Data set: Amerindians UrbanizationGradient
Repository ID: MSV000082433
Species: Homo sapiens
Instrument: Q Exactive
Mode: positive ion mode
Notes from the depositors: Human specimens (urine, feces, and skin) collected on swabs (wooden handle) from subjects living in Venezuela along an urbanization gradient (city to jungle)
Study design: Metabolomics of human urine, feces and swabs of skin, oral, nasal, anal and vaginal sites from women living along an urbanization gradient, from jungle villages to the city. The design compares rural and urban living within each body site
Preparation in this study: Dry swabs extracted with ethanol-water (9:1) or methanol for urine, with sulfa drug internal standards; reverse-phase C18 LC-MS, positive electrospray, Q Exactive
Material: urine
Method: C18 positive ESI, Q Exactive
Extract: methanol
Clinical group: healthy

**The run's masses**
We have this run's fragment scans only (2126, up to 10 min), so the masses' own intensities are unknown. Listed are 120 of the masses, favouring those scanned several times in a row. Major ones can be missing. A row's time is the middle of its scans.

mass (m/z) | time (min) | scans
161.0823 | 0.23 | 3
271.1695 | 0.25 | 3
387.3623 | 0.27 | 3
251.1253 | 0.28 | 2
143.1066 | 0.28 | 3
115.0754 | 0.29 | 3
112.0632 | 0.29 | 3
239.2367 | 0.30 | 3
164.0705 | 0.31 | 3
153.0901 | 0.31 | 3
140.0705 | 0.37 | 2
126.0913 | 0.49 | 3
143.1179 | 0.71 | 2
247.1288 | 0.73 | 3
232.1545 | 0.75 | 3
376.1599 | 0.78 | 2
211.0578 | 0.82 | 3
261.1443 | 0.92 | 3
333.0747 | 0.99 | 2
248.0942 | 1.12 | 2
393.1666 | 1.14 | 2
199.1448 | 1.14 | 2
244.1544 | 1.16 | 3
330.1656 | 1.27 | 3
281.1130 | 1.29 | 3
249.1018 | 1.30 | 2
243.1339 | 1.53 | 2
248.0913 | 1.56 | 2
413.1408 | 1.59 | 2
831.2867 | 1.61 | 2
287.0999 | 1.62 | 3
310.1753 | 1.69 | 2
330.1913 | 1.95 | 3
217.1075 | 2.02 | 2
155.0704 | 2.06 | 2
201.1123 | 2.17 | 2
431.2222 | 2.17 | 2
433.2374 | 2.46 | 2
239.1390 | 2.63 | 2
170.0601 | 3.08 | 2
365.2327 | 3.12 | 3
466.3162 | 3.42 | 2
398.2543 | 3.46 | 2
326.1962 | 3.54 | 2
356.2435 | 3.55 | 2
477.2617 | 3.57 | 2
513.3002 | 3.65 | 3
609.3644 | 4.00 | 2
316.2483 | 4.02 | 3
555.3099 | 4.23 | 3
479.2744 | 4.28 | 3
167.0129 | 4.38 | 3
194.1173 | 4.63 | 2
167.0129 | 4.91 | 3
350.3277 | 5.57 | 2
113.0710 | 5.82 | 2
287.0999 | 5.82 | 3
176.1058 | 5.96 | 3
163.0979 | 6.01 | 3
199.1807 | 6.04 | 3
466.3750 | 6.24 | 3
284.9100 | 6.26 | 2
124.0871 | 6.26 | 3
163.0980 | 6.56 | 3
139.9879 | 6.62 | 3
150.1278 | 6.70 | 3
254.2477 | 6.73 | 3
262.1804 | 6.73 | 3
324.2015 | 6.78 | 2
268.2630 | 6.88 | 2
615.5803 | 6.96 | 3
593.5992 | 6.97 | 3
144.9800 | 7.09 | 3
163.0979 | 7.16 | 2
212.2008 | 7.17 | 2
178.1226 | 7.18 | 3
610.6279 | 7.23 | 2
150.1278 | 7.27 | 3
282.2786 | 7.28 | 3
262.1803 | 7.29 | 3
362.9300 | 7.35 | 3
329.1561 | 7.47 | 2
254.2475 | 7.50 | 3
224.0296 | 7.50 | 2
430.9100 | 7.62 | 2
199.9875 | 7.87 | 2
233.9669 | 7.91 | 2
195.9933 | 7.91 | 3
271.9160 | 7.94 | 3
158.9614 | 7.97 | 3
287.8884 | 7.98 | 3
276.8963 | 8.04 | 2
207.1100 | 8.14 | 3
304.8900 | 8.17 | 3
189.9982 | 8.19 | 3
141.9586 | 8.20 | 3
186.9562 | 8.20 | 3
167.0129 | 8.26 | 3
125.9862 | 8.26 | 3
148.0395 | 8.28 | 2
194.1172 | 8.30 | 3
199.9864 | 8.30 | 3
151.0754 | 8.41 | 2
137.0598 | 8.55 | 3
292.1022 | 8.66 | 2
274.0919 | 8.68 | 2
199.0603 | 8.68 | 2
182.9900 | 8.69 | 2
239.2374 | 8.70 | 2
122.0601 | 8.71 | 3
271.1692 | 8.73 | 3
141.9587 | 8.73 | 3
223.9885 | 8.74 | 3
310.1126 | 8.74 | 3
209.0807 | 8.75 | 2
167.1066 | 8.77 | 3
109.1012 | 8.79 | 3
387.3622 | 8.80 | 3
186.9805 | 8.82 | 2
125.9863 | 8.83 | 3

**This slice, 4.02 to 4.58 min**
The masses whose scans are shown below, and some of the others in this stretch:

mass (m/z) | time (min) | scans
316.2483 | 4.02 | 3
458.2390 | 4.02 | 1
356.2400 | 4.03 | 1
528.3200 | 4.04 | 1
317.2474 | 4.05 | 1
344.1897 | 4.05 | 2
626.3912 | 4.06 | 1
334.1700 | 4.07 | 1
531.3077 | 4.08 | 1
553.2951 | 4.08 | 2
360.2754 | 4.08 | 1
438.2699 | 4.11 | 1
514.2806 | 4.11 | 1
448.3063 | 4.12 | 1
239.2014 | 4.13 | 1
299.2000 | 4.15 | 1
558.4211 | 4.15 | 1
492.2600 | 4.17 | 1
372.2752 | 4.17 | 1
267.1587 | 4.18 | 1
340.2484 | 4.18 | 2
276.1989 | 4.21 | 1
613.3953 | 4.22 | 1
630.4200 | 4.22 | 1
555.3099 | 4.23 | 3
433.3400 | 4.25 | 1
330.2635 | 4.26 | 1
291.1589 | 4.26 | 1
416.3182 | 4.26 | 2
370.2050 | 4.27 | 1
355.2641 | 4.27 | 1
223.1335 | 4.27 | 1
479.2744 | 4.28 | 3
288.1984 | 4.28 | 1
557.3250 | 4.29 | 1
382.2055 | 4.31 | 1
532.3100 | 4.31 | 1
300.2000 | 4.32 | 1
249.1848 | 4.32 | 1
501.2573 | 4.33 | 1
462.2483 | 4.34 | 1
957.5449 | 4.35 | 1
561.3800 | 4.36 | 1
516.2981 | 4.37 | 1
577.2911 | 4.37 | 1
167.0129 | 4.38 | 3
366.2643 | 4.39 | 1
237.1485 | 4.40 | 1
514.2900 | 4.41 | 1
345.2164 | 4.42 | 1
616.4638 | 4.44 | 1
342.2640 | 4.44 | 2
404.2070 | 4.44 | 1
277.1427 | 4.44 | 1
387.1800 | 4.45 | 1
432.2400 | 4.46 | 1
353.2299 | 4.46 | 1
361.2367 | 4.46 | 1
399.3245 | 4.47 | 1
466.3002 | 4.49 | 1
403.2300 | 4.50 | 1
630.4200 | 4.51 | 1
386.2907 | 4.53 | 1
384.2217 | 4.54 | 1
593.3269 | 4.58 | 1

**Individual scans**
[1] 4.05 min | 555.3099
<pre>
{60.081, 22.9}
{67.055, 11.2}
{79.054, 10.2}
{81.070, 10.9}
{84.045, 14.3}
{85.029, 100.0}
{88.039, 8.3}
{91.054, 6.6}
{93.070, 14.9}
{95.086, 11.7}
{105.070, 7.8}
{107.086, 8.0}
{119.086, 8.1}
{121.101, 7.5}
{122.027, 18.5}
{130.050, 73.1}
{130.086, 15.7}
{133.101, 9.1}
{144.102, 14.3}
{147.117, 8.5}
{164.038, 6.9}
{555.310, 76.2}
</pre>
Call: Tentative composition C28H47N2O7S+. Another ion of the same compound would help confirm this. (p = 0.64).
Assigned peaks:
- 555.310 precursor
- 164.038 C5H10NO3S+
- 147.117 C11H15+
- 144.102 C7H14NO2+
- 133.101 C10H13+
- 130.086 C6H12NO2+
- 130.050 C5H8NO3+
- 122.027 C3H8NO2S+
- 121.101 C9H13+
- 119.086 C9H11+
- 107.086 C8H11+
- 105.070 C8H9+
- 95.086 C7H11+
- 93.070 C7H9+
- 91.054 C7H7+
- 88.039 C3H6NO2+
- 85.029 C4H5O2+
- 84.045 C4H6NO+
- 81.070 C6H9+
- 79.054 C6H7+
- 67.055 C5H7+
- 60.081 C3H10N+

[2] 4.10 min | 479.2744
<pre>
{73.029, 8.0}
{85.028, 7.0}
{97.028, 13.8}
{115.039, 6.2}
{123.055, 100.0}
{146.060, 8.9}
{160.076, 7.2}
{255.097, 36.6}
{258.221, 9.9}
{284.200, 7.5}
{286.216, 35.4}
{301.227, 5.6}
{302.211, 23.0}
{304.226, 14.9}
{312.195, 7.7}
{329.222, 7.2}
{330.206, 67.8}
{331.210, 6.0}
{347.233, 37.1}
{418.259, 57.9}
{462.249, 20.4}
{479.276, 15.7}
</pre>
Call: The ion is C25H39N2O7+. (p = 0.92).
Assigned peaks:
- 479.276 precursor
- 462.249 C25H36NO7+ loss of NH3
- 418.259 C24H36NO5+ loss of CH3NO2
- 347.233 C20H31N2O3+
- 330.206 C20H28NO3+
- 329.222 C20H29N2O2+
- 312.195 C20H26NO2+
- 304.226 C19H30NO2+
- 302.211 C19H28NO2+
- 301.227 C19H29N2O+
- 286.216 C19H28NO+
- 284.200 C19H26NO+
- 258.221 C18H28N+
- 255.097 C11H15N2O5+
- 160.076 C10H10NO+
- 146.060 C9H8NO+
- 123.055 C6H7N2O+
- 115.039 C5H7O3+
- 97.028 C5H5O2+
- 85.028 C4H5O2+
- 73.029 C3H5O2+

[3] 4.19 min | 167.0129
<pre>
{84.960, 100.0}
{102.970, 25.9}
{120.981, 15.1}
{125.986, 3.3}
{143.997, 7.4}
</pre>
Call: Likely inorganic or metal-containing ion. (p = 0.80)

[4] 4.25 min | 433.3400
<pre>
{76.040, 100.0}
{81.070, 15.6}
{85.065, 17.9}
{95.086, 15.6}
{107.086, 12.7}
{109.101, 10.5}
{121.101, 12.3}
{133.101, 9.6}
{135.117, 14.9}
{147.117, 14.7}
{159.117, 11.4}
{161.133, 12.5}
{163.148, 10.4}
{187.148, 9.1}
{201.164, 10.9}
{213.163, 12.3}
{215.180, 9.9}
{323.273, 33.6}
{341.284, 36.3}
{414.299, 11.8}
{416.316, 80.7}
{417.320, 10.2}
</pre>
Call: Ranked ion formulas (unconfirmed): C26H45N2O3+ 0.76. If C26H45N2O3+: peaks explained: 416.316 C26H42NO3+, 341.284 C24H37O+, 323.273 C24H35+, 215.180 C16H23+, 213.163 C16H21+, 201.164 C15H21+, 187.148 C14H19+, 163.148 C12H19+, 161.133 C12H17+, 159.117 C12H15+, 147.117 C11H15+, 135.117 C10H15+, 133.101 C10H13+, 121.101 C9H13+, 109.101 C8H13+, 107.086 C8H11+, 95.086 C7H11+, 85.065 C5H9O+, 81.070 C6H9+, 76.040 C2H6NO2+.

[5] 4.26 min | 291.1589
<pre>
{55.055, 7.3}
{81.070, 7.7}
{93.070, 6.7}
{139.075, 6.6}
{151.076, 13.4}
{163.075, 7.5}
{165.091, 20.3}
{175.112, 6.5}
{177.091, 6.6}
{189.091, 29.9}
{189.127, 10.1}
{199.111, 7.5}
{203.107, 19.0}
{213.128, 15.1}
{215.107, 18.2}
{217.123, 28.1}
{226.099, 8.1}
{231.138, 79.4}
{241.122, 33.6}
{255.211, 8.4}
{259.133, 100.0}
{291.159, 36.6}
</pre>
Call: Ion C17H23O4+, likely [M+H]+ of C17H22O4; structure open. (p = 0.75).
Assigned peaks:
- 291.159 precursor
- 259.133 C16H19O3+ loss of CH4O
- 241.122 C16H17O2+
- 231.138 C15H19O2+ loss of C2H4O2
- 217.123 C14H17O2+ loss of C3H6O2
- 215.107 C14H15O2+ loss of C3H8O2
- 213.128 C15H17O+ loss of C2H6O3
- 203.107 C13H15O2+ loss of C4H8O2
- 199.111 C14H15O+ loss of C3H8O3
- 189.127 C13H17O+
- 189.091 C12H13O2+
- 177.091 C11H13O2+
- 175.112 C12H15O+
- 165.091 C10H13O2+
- 163.075 C10H11O2+
- 151.076 C9H11O2+
- 139.075 C8H11O2+
- 93.070 C7H9+
- 81.070 C6H9+
- 55.055 C4H7+
Possible structures for C17H22O4 [M+H]+ (probability):
- 25% COC(=O)CCC(C)=CCC1=C(C)C(=O)C(C)=C(C)C1=O
- 5% CC(=CCCC(=O)O)CCC1=C(C)C(=O)C(C)=C(C)C1=O
- 4% COC(=O)C1CCC(C2=C(C)C(=O)C(C)=C(C)C2=O)CC1
- 66% something else

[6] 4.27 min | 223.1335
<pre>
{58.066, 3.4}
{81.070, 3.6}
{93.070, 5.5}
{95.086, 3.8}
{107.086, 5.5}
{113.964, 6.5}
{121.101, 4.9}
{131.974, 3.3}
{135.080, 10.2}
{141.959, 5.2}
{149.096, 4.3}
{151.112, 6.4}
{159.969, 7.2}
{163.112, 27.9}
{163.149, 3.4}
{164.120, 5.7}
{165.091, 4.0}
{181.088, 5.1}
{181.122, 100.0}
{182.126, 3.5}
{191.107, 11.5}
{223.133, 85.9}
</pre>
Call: Ion C13H19O3+, likely [M+H]+ of C13H18O3; structure open. (p = 0.75).
Assigned peaks:
- 223.133 precursor
- 191.107 C12H15O2+ loss of CH4O
- 181.122 C11H17O2+ loss of C2H2O
- 165.091 C10H13O2+ loss of C3H6O
- 163.112 C11H15O+ loss of C2H4O2
- 151.112 C10H15O+ loss of C3H4O2
- 149.096 C10H13O+ loss of C3H6O2
- 135.080 C9H11O+ loss of C4H8O2
- 121.101 C9H13+
- 107.086 C8H11+
- 93.070 C7H9+

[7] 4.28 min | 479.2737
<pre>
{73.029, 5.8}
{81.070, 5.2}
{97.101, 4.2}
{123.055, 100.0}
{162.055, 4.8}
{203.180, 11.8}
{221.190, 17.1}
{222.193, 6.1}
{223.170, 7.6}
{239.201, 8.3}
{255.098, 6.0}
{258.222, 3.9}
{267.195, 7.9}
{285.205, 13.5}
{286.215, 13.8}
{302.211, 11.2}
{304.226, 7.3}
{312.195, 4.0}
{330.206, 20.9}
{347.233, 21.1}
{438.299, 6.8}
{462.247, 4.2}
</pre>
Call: Tentative composition C25H39N2O7+. (p = 0.59).
Assigned peaks:
- 462.247 C25H36NO7+ loss of NH3
- 347.233 C20H31N2O3+
- 330.206 C20H28NO3+
- 304.226 C19H30NO2+
- 302.211 C19H28NO2+
- 285.205 C16H29O4+
- 267.195 C16H27O3+
- 255.098 C11H15N2O5+
- 239.201 C15H27O2+
- 223.170 C14H23O2+
- 221.190 C15H25O+
- 203.180 C15H23+
- 162.055 C9H8NO2+
- 123.055 C6H7N2O+
- 97.101 C7H13+
- 81.070 C6H9+
- 73.029 C3H5O2+

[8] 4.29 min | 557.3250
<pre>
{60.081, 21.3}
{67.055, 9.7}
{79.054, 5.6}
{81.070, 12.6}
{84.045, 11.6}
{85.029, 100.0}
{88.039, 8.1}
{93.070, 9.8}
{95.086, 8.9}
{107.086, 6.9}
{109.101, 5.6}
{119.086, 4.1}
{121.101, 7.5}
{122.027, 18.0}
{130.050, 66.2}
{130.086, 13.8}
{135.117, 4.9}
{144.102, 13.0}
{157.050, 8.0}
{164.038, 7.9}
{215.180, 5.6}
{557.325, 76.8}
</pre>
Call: Small ions: 130.050 C5H8NO3+, 121.101 C9H13+, 109.101 C8H13+, 107.086 C8H11+, 95.086 C7H11+, 93.070 C7H9+, 88.039 C3H6NO2+, 85.029 C4H5O2+, 84.045 C4H6NO+, 81.070 C6H9+, 79.054 C6H7+, 67.055 C5H7+, 60.081 C3H10N+. Ranked ion formulas (unconfirmed): C28H49N2O7S+ 0.09.

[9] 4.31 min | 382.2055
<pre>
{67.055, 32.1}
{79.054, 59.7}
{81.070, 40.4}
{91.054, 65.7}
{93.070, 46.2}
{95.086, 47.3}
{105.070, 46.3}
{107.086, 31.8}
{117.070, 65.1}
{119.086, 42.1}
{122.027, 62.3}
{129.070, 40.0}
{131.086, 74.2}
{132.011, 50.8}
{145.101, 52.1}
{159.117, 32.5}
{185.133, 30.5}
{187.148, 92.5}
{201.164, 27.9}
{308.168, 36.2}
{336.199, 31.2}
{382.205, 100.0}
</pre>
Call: Ion C20H32NO4S+, likely [M+H]+ of C20H31NO4S; structure open. (p = 0.78). Likely class: Carboxylic acids and derivatives.
Assigned peaks:
- 382.205 precursor
- 336.199 C19H30NO2S+ loss of CH2O2
- 308.168 C17H26NO2S+ loss of C3H6O2
- 201.164 C15H21+
- 187.148 C14H19+
- 185.133 C14H17+
- 159.117 C12H15+
- 145.101 C11H13+
- 132.011 C4H6NO2S+
- 131.086 C10H11+
- 129.070 C10H9+
- 122.027 C3H8NO2S+
- 119.086 C9H11+
- 117.070 C9H9+
- 107.086 C8H11+
- 105.070 C8H9+
- 95.086 C7H11+
- 93.070 C7H9+
- 91.054 C7H7+
- 81.070 C6H9+
- 79.054 C6H7+
- 67.055 C5H7+

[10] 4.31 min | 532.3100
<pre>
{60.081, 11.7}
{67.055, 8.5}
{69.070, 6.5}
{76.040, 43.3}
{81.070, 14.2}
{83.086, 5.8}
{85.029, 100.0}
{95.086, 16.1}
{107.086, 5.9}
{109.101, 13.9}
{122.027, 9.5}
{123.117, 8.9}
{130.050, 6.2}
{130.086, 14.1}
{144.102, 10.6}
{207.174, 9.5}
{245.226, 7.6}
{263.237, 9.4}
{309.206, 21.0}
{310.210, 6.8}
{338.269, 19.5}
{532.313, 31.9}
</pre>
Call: Small ions: 130.050 C5H8NO3+, 123.117 C9H15+, 109.101 C8H13+, 107.086 C8H11+, 95.086 C7H11+, 85.029 C4H5O2+, 83.086 C6H11+, 81.070 C6H9+, 76.040 C2H6NO2+, 69.070 C5H9+, 67.055 C5H7+, 60.081 C3H10N+. Ranked ion formulas (unconfirmed): C30H46NO5S+ 0.48; C26H46NO10+ 0.38.

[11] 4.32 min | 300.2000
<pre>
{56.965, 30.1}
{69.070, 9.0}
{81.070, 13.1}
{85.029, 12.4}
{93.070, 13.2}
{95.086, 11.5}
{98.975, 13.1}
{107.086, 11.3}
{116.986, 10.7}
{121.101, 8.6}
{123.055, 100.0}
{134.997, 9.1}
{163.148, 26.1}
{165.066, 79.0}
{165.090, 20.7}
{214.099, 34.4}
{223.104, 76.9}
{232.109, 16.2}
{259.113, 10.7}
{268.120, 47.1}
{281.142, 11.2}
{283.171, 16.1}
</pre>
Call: Tentative composition C16H30NO2S+. This scan alone may not settle the call. Much of the strong signal is not assigned to this ion.

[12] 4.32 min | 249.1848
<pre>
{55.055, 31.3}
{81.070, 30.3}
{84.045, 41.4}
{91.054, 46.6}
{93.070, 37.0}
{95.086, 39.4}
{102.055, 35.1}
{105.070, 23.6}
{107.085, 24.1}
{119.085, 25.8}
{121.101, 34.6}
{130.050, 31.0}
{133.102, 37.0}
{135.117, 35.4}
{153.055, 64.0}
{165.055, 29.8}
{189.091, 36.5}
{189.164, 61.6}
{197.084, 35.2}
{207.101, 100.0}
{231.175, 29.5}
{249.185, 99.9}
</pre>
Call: The ion is C16H25O2+. (p = 0.99).
Assigned peaks:
- 249.185 precursor
- 231.175 C16H23O+ loss of H2O
- 189.164 C14H21+ loss of C2H4O2
- 135.117 C10H15+
- 133.102 C10H13+
- 121.101 C9H13+
- 119.085 C9H11+
- 107.085 C8H11+
- 105.070 C8H9+
- 95.086 C7H11+
- 93.070 C7H9+
- 91.054 C7H7+
- 81.070 C6H9+
- 55.055 C4H7+
Possible structures for C16H24O2 [M+H]+ (probability):
- 30% C=C(C(=O)OC)C1CCC2(C)CCCC(C)=C2C1
- 3% C=C1CC(OC(C)=O)C(C)(C)CC2=C(C)CCC12
- 67% something else

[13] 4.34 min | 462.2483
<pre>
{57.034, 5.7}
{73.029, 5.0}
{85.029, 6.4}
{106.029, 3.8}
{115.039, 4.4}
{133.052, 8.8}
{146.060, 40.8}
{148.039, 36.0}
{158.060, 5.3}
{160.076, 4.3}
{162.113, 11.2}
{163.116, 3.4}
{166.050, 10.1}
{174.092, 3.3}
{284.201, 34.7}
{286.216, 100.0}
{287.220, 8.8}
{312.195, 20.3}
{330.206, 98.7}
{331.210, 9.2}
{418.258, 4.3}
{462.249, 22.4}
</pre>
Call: Neutral losses: C5H8O4 to 330.206, C6H8O6 to 286.216. Ranked ion formulas (unconfirmed): C25H36NO7+ 0.61. If C25H36NO7+: fragment formulas: 418.258 C24H36NO5+, 330.206 C20H28NO3+, 312.195 C20H26NO2+, 286.216 C19H28NO+, 284.201 C19H26NO+, 166.050 C8H8NO3+, 162.113 C7H16NO3+, 160.076 C10H10NO+, 158.060 C10H8NO+, 115.039 C5H7O3+, 85.029 C4H5O2+, 73.029 C3H5O2+, 57.034 C3H5O+.

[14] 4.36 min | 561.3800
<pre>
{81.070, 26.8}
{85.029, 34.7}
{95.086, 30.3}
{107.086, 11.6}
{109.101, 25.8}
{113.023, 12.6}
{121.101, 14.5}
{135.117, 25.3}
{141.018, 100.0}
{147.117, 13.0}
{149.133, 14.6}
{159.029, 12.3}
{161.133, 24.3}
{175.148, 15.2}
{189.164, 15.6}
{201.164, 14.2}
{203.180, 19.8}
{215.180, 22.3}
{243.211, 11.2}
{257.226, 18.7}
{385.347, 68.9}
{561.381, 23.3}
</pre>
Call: Tentative composition C33H53O7+. (p = 0.65).
Assigned peaks:
- 561.381 precursor
- 385.347 C27H45O+
- 257.226 C19H29+
- 243.211 C18H27+
- 215.180 C16H23+
- 203.180 C15H23+
- 201.164 C15H21+
- 189.164 C14H21+
- 175.148 C13H19+
- 161.133 C12H17+
- 159.029 C6H7O5+
- 149.133 C11H17+
- 147.117 C11H15+
- 141.018 C6H5O4+
- 135.117 C10H15+
- 121.101 C9H13+
- 113.023 C5H5O3+
- 109.101 C8H13+
- 107.086 C8H11+
- 95.086 C7H11+
- 85.029 C4H5O2+
- 81.070 C6H9+

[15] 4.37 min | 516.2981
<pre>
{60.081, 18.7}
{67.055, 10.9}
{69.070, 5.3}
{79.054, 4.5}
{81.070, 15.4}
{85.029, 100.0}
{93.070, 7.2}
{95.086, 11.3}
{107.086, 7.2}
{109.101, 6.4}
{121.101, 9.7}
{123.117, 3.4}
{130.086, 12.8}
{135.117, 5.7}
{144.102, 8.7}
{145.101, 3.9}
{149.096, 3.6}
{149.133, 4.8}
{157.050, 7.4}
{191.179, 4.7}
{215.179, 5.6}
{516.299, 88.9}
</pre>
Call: Ranked ion formulas (unconfirmed): C26H46NO7S+ 0.57. If right, neutral C26H45NO7S, [M+H]+. If C26H46NO7S+: assigned ions: 215.179 C16H23+, 191.179 C14H23+, 157.050 C7H9O4+, 149.133 C11H17+, 144.102 C7H14NO2+, 135.117 C10H15+, 130.086 C6H12NO2+, 121.101 C9H13+, 109.101 C8H13+, 107.086 C8H11+, 95.086 C7H11+, 93.070 C7H9+, 85.029 C4H5O2+, 81.070 C6H9+, 79.054 C6H7+, 69.070 C5H9+, 67.055 C5H7+, 60.081 C3H10N+.

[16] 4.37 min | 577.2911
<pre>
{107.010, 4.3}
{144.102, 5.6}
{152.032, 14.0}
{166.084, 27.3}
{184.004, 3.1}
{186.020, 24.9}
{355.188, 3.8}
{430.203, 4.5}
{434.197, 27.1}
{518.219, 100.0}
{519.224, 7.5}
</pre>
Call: Tentative composition C28H46N2NaO7S+. (p = 0.57).
Assigned peaks:
- 518.219 C25H37NNaO7S+ loss of C3H9N
- 434.197 C21H33NNaO5S+
- 430.203 C22H33NNaO4S+
- 166.084 C7H13NNaO2+
- 152.032 C5H7NNaO3+
- 144.102 C7H14NO2+
- 107.010 C4H4NaO2+

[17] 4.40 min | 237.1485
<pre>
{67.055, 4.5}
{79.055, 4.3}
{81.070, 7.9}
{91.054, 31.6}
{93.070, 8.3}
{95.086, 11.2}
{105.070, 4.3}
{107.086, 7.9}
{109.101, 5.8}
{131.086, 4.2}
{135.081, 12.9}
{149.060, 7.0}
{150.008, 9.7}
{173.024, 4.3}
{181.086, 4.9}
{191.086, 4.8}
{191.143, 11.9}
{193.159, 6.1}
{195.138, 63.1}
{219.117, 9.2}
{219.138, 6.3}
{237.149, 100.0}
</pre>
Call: The ion is C14H21O3+. (p = 1.00).
Assigned peaks:
- 237.149 precursor
- 219.138 C14H19O2+ loss of H2O
- 195.138 C12H19O2+ loss of C2H2O
- 193.159 C13H21O+ loss of CO2
- 191.143 C13H19O+ loss of CH2O2
- 181.086 C10H13O3+ loss of C4H8
- 149.060 C9H9O2+ loss of C5H12O
- 135.081 C9H11O+
- 131.086 C10H11+
- 109.101 C8H13+
- 107.086 C8H11+
- 105.070 C8H9+
- 95.086 C7H11+
- 93.070 C7H9+
- 91.054 C7H7+
- 81.070 C6H9+
- 79.055 C6H7+
- 67.055 C5H7+

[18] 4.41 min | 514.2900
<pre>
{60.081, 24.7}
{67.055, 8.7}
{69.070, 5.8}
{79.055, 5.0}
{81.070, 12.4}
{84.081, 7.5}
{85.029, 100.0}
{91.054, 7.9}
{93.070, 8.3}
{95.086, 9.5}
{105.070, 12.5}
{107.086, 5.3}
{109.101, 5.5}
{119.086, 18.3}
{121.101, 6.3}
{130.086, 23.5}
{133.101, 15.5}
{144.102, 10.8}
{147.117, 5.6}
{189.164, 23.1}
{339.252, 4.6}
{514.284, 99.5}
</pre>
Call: Small ions: 147.117 C11H15+, 133.101 C10H13+, 121.101 C9H13+, 119.086 C9H11+, 109.101 C8H13+, 107.086 C8H11+, 105.070 C8H9+, 95.086 C7H11+, 93.070 C7H9+, 91.054 C7H7+, 85.029 C4H5O2+, 84.081 C5H10N+, 81.070 C6H9+, 79.055 C6H7+, 69.070 C5H9+, 67.055 C5H7+, 60.081 C3H10N+. Ranked ion formulas (unconfirmed): C26H45NO7P+ 0.10.

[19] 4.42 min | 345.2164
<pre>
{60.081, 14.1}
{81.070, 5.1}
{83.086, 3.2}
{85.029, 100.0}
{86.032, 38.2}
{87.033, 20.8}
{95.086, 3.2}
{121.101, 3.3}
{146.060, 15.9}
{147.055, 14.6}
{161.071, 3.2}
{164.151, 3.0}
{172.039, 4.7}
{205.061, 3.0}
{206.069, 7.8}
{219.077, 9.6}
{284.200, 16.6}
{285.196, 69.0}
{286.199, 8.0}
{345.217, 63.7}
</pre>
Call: Ion C20H29N2O3+, likely [M+H]+ of C20H28N2O3; structure open. This scan alone may not settle the call. (p = 0.76).
Assigned peaks:
- 345.217 precursor
- 285.196 C18H25N2O+ loss of C2H4O2
- 284.200 C19H26NO+ loss of CH3NO2
- 219.077 C11H11N2O3+
- 172.039 C10H6NO2+
- 147.055 C8H7N2O+
- 146.060 C9H8NO+
- 85.029 C4H5O2+
- 81.070 C6H9+
- 60.081 C3H10N+

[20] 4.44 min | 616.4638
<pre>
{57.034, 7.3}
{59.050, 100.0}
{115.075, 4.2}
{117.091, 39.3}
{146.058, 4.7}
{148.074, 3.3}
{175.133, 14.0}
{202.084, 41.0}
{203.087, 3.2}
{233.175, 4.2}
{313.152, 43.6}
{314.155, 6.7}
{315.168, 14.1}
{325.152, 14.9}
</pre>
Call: Tentatively PPG (10), CC(O)COC(C)COC(C)COC(C)COC(C)COC(C)COC(C)COC(C)COC(C)COC(C)CO (C30H62O11, [M+NH4]+). (p = 0.64). Likely class: Organooxygen compounds.
Assigned peaks:
- 315.168 C15H25NO6+•
- 233.175 C12H25O4+
- 175.133 C9H19O3+
- 117.091 C6H13O2+
- 115.075 C6H11O2+
- 59.050 C3H7O+
- 57.034 C3H5O+
Possible structures for C30H62O11 [M+NH4]+ (probability):
- 64% PPG (10), CC(O)COC(C)COC(C)COC(C)COC(C)COC(C)COC(C)COC(C)COC(C)COC(C)CO
- 9% CC(O)COC(C)COC(C)COC(C)COC(C)COCC(C)OCC(C)OCC(C)OCC(C)OCC(C)O
- 27% something else

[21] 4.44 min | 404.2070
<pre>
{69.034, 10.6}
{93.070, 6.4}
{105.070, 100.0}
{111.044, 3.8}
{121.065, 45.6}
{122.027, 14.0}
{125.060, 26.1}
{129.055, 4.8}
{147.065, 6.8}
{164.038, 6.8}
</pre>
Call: Tentative composition C22H30NO6+. (p = 0.52).
Assigned peaks:
- 147.065 C6H11O4+
- 129.055 C6H9O3+
- 125.060 C7H9O2+
- 121.065 C8H9O+
- 105.070 C8H9+
- 93.070 C7H9+
- 69.034 C4H5O+
Possible structures for C22H26O6 [M+NH4]+ (probability):
- 39% Cc1ccc(C2OC3COC(c4ccc(C)cc4)OC3C(C(O)CO)O2)cc1
- 61% something else

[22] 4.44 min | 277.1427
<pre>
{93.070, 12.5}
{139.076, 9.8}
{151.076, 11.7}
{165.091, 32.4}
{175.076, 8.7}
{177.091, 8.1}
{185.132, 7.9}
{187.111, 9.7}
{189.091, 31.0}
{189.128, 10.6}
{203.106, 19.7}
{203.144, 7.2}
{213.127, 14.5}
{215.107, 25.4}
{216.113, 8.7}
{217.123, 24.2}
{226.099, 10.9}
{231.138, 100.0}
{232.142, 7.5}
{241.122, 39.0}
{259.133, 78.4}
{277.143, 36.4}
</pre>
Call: Ion C16H21O4+, likely [M+H]+ of C16H20O4; structure open. (p = 0.85).
Assigned peaks:
- 277.143 precursor
- 259.133 C16H19O3+ loss of H2O
- 241.122 C16H17O2+ loss of 2 H2O
- 231.138 C15H19O2+ loss of CH2O2
- 226.099 C15H14O2+•
- 217.123 C14H17O2+ loss of C2H4O2
- 215.107 C14H15O2+ loss of C2H6O2
- 213.127 C15H17O+ loss of CH2O2 + H2O
- 203.144 C14H19O+ loss of C2H2O3
- 203.106 C13H15O2+ loss of C3H6O2
- 189.128 C13H17O+ loss of C3H4O3
- 189.091 C12H13O2+ loss of C4H8O2
- 187.111 C13H15O+ loss of C3H6O3
- 185.132 C14H17+ loss of C2H4O4
- 177.091 C11H13O2+
- 175.076 C11H11O2+
- 165.091 C10H13O2+
- 151.076 C9H11O2+
- 139.076 C8H11O2+
- 93.070 C7H9+
Possible structures (probability):
- 21% CC1=C(C)C(=O)C(CCC2(C)CCC(=O)O2)=C(C)C1=O as [M+H]+
- 16% CC(=CCC1=C(C)C(=O)C(C)=C(C)C1=O)CCC(=O)O as [M+H]+
- 7% Tocopheronic acid, CC1=C(C)C(=O)C(CCC(C)(O)CCC(=O)O)=C(C)C1=O as [M+H-H2O]+
- 56% something else

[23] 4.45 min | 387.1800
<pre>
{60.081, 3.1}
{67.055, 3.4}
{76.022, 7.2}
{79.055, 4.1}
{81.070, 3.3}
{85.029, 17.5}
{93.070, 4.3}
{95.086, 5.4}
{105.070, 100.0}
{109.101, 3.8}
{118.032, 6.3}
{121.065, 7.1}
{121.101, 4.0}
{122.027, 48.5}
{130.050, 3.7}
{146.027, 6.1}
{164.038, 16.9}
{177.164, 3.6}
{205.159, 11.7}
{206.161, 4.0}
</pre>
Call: Small ions: 105.070 C8H9+, 95.086 C7H11+, 85.029 C4H5O2+.

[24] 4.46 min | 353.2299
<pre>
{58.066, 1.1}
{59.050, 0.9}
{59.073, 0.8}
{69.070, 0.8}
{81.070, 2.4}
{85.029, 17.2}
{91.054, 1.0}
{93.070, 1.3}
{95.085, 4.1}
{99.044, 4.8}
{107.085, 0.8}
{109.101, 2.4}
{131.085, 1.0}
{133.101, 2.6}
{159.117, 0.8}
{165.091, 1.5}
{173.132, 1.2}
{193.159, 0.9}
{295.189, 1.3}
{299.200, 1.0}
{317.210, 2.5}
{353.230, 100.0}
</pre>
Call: Neutral losses: 2 H2O to 317.210. Small ions: 133.101 C10H13+, 131.085 C10H11+, 109.101 C8H13+, 95.085 C7H11+, 93.070 C7H9+, 91.054 C7H7+, 85.029 C4H5O2+, 81.070 C6H9+, 59.050 C3H7O+, 58.066 C3H8N+.

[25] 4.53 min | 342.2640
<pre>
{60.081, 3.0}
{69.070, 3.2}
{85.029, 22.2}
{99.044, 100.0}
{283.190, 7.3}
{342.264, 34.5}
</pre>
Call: The ion is C19H36NO4+. (p = 0.99). Likely class: Fatty Acyls.
Assigned peaks:
- 342.264 precursor
- 283.190 C16H27O4+ loss of C3H9N
- 99.044 C5H7O2+
- 85.029 C4H5O2+

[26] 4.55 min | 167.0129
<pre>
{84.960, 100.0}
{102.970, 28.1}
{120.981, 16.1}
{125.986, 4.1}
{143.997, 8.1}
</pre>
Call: Likely inorganic or metal-containing ion. (p = 0.80)

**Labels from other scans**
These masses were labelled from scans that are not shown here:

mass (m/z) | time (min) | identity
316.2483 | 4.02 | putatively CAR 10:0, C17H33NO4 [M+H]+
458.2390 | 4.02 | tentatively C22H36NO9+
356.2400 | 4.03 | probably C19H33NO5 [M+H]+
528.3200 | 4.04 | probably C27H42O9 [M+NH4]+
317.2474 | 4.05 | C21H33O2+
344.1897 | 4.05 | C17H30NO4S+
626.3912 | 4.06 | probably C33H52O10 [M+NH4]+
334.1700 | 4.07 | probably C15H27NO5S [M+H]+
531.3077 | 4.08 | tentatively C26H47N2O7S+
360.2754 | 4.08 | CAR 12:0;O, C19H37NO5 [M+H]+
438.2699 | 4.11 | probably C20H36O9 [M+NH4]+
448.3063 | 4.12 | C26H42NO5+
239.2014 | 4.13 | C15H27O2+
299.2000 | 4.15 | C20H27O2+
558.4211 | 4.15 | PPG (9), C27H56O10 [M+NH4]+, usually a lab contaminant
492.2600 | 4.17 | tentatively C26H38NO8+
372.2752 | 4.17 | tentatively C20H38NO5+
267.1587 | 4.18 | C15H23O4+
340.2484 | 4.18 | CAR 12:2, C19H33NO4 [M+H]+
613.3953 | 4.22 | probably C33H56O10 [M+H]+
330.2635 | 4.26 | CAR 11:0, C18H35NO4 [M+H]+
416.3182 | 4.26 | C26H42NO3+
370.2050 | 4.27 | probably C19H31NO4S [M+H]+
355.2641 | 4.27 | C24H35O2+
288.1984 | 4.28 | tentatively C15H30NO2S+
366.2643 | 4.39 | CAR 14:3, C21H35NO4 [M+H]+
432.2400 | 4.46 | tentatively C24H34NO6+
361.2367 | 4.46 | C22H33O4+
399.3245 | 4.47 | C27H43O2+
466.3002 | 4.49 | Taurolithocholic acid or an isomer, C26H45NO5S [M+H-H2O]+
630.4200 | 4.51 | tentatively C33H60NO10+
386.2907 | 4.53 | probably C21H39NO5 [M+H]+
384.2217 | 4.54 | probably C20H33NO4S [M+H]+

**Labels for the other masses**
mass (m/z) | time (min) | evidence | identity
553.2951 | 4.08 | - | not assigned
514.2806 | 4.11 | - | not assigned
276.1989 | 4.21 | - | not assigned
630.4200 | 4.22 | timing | probably [M+NH4]+ of the molecule that gives 613.3953 (C33H56O10)
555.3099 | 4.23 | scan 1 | tentatively C28H47N2O7S+
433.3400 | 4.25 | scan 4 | not assigned
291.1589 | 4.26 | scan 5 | probably C17H22O4 [M+H]+
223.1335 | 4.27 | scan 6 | probably C13H18O3 [M+H]+
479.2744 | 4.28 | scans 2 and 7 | C25H39N2O7+
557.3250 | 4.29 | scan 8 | not assigned
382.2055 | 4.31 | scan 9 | probably C20H31NO4S [M+H]+
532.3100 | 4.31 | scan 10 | not assigned
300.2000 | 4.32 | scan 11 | tentatively C16H30NO2S+ (the spectrum may be mixed)
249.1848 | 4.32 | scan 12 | C16H25O2+
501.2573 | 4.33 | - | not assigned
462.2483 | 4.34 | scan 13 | not assigned
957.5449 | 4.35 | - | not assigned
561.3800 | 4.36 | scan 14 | tentatively C33H53O7+
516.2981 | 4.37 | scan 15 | not assigned
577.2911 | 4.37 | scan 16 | tentatively C28H46N2NaO7S+
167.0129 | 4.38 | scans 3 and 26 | probably an inorganic or metal-containing ion
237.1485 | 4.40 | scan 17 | C14H21O3+
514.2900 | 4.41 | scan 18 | not assigned
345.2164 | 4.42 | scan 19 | probably C20H28N2O3 [M+H]+
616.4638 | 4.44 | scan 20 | tentatively PPG (10), C30H62O11 [M+NH4]+, usually a lab contaminant
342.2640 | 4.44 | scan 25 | C19H36NO4+
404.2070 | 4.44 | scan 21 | tentatively C22H30NO6+
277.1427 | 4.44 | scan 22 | probably C16H20O4 [M+H]+
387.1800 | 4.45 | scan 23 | not assigned
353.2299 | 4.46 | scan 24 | not assigned
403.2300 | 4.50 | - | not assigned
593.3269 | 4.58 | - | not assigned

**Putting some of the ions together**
- At 4.22 min, 2 masses probably come from one molecule, C33H56O10: 613.3953 [M+H]+ and 630.4200 [M+NH4]+.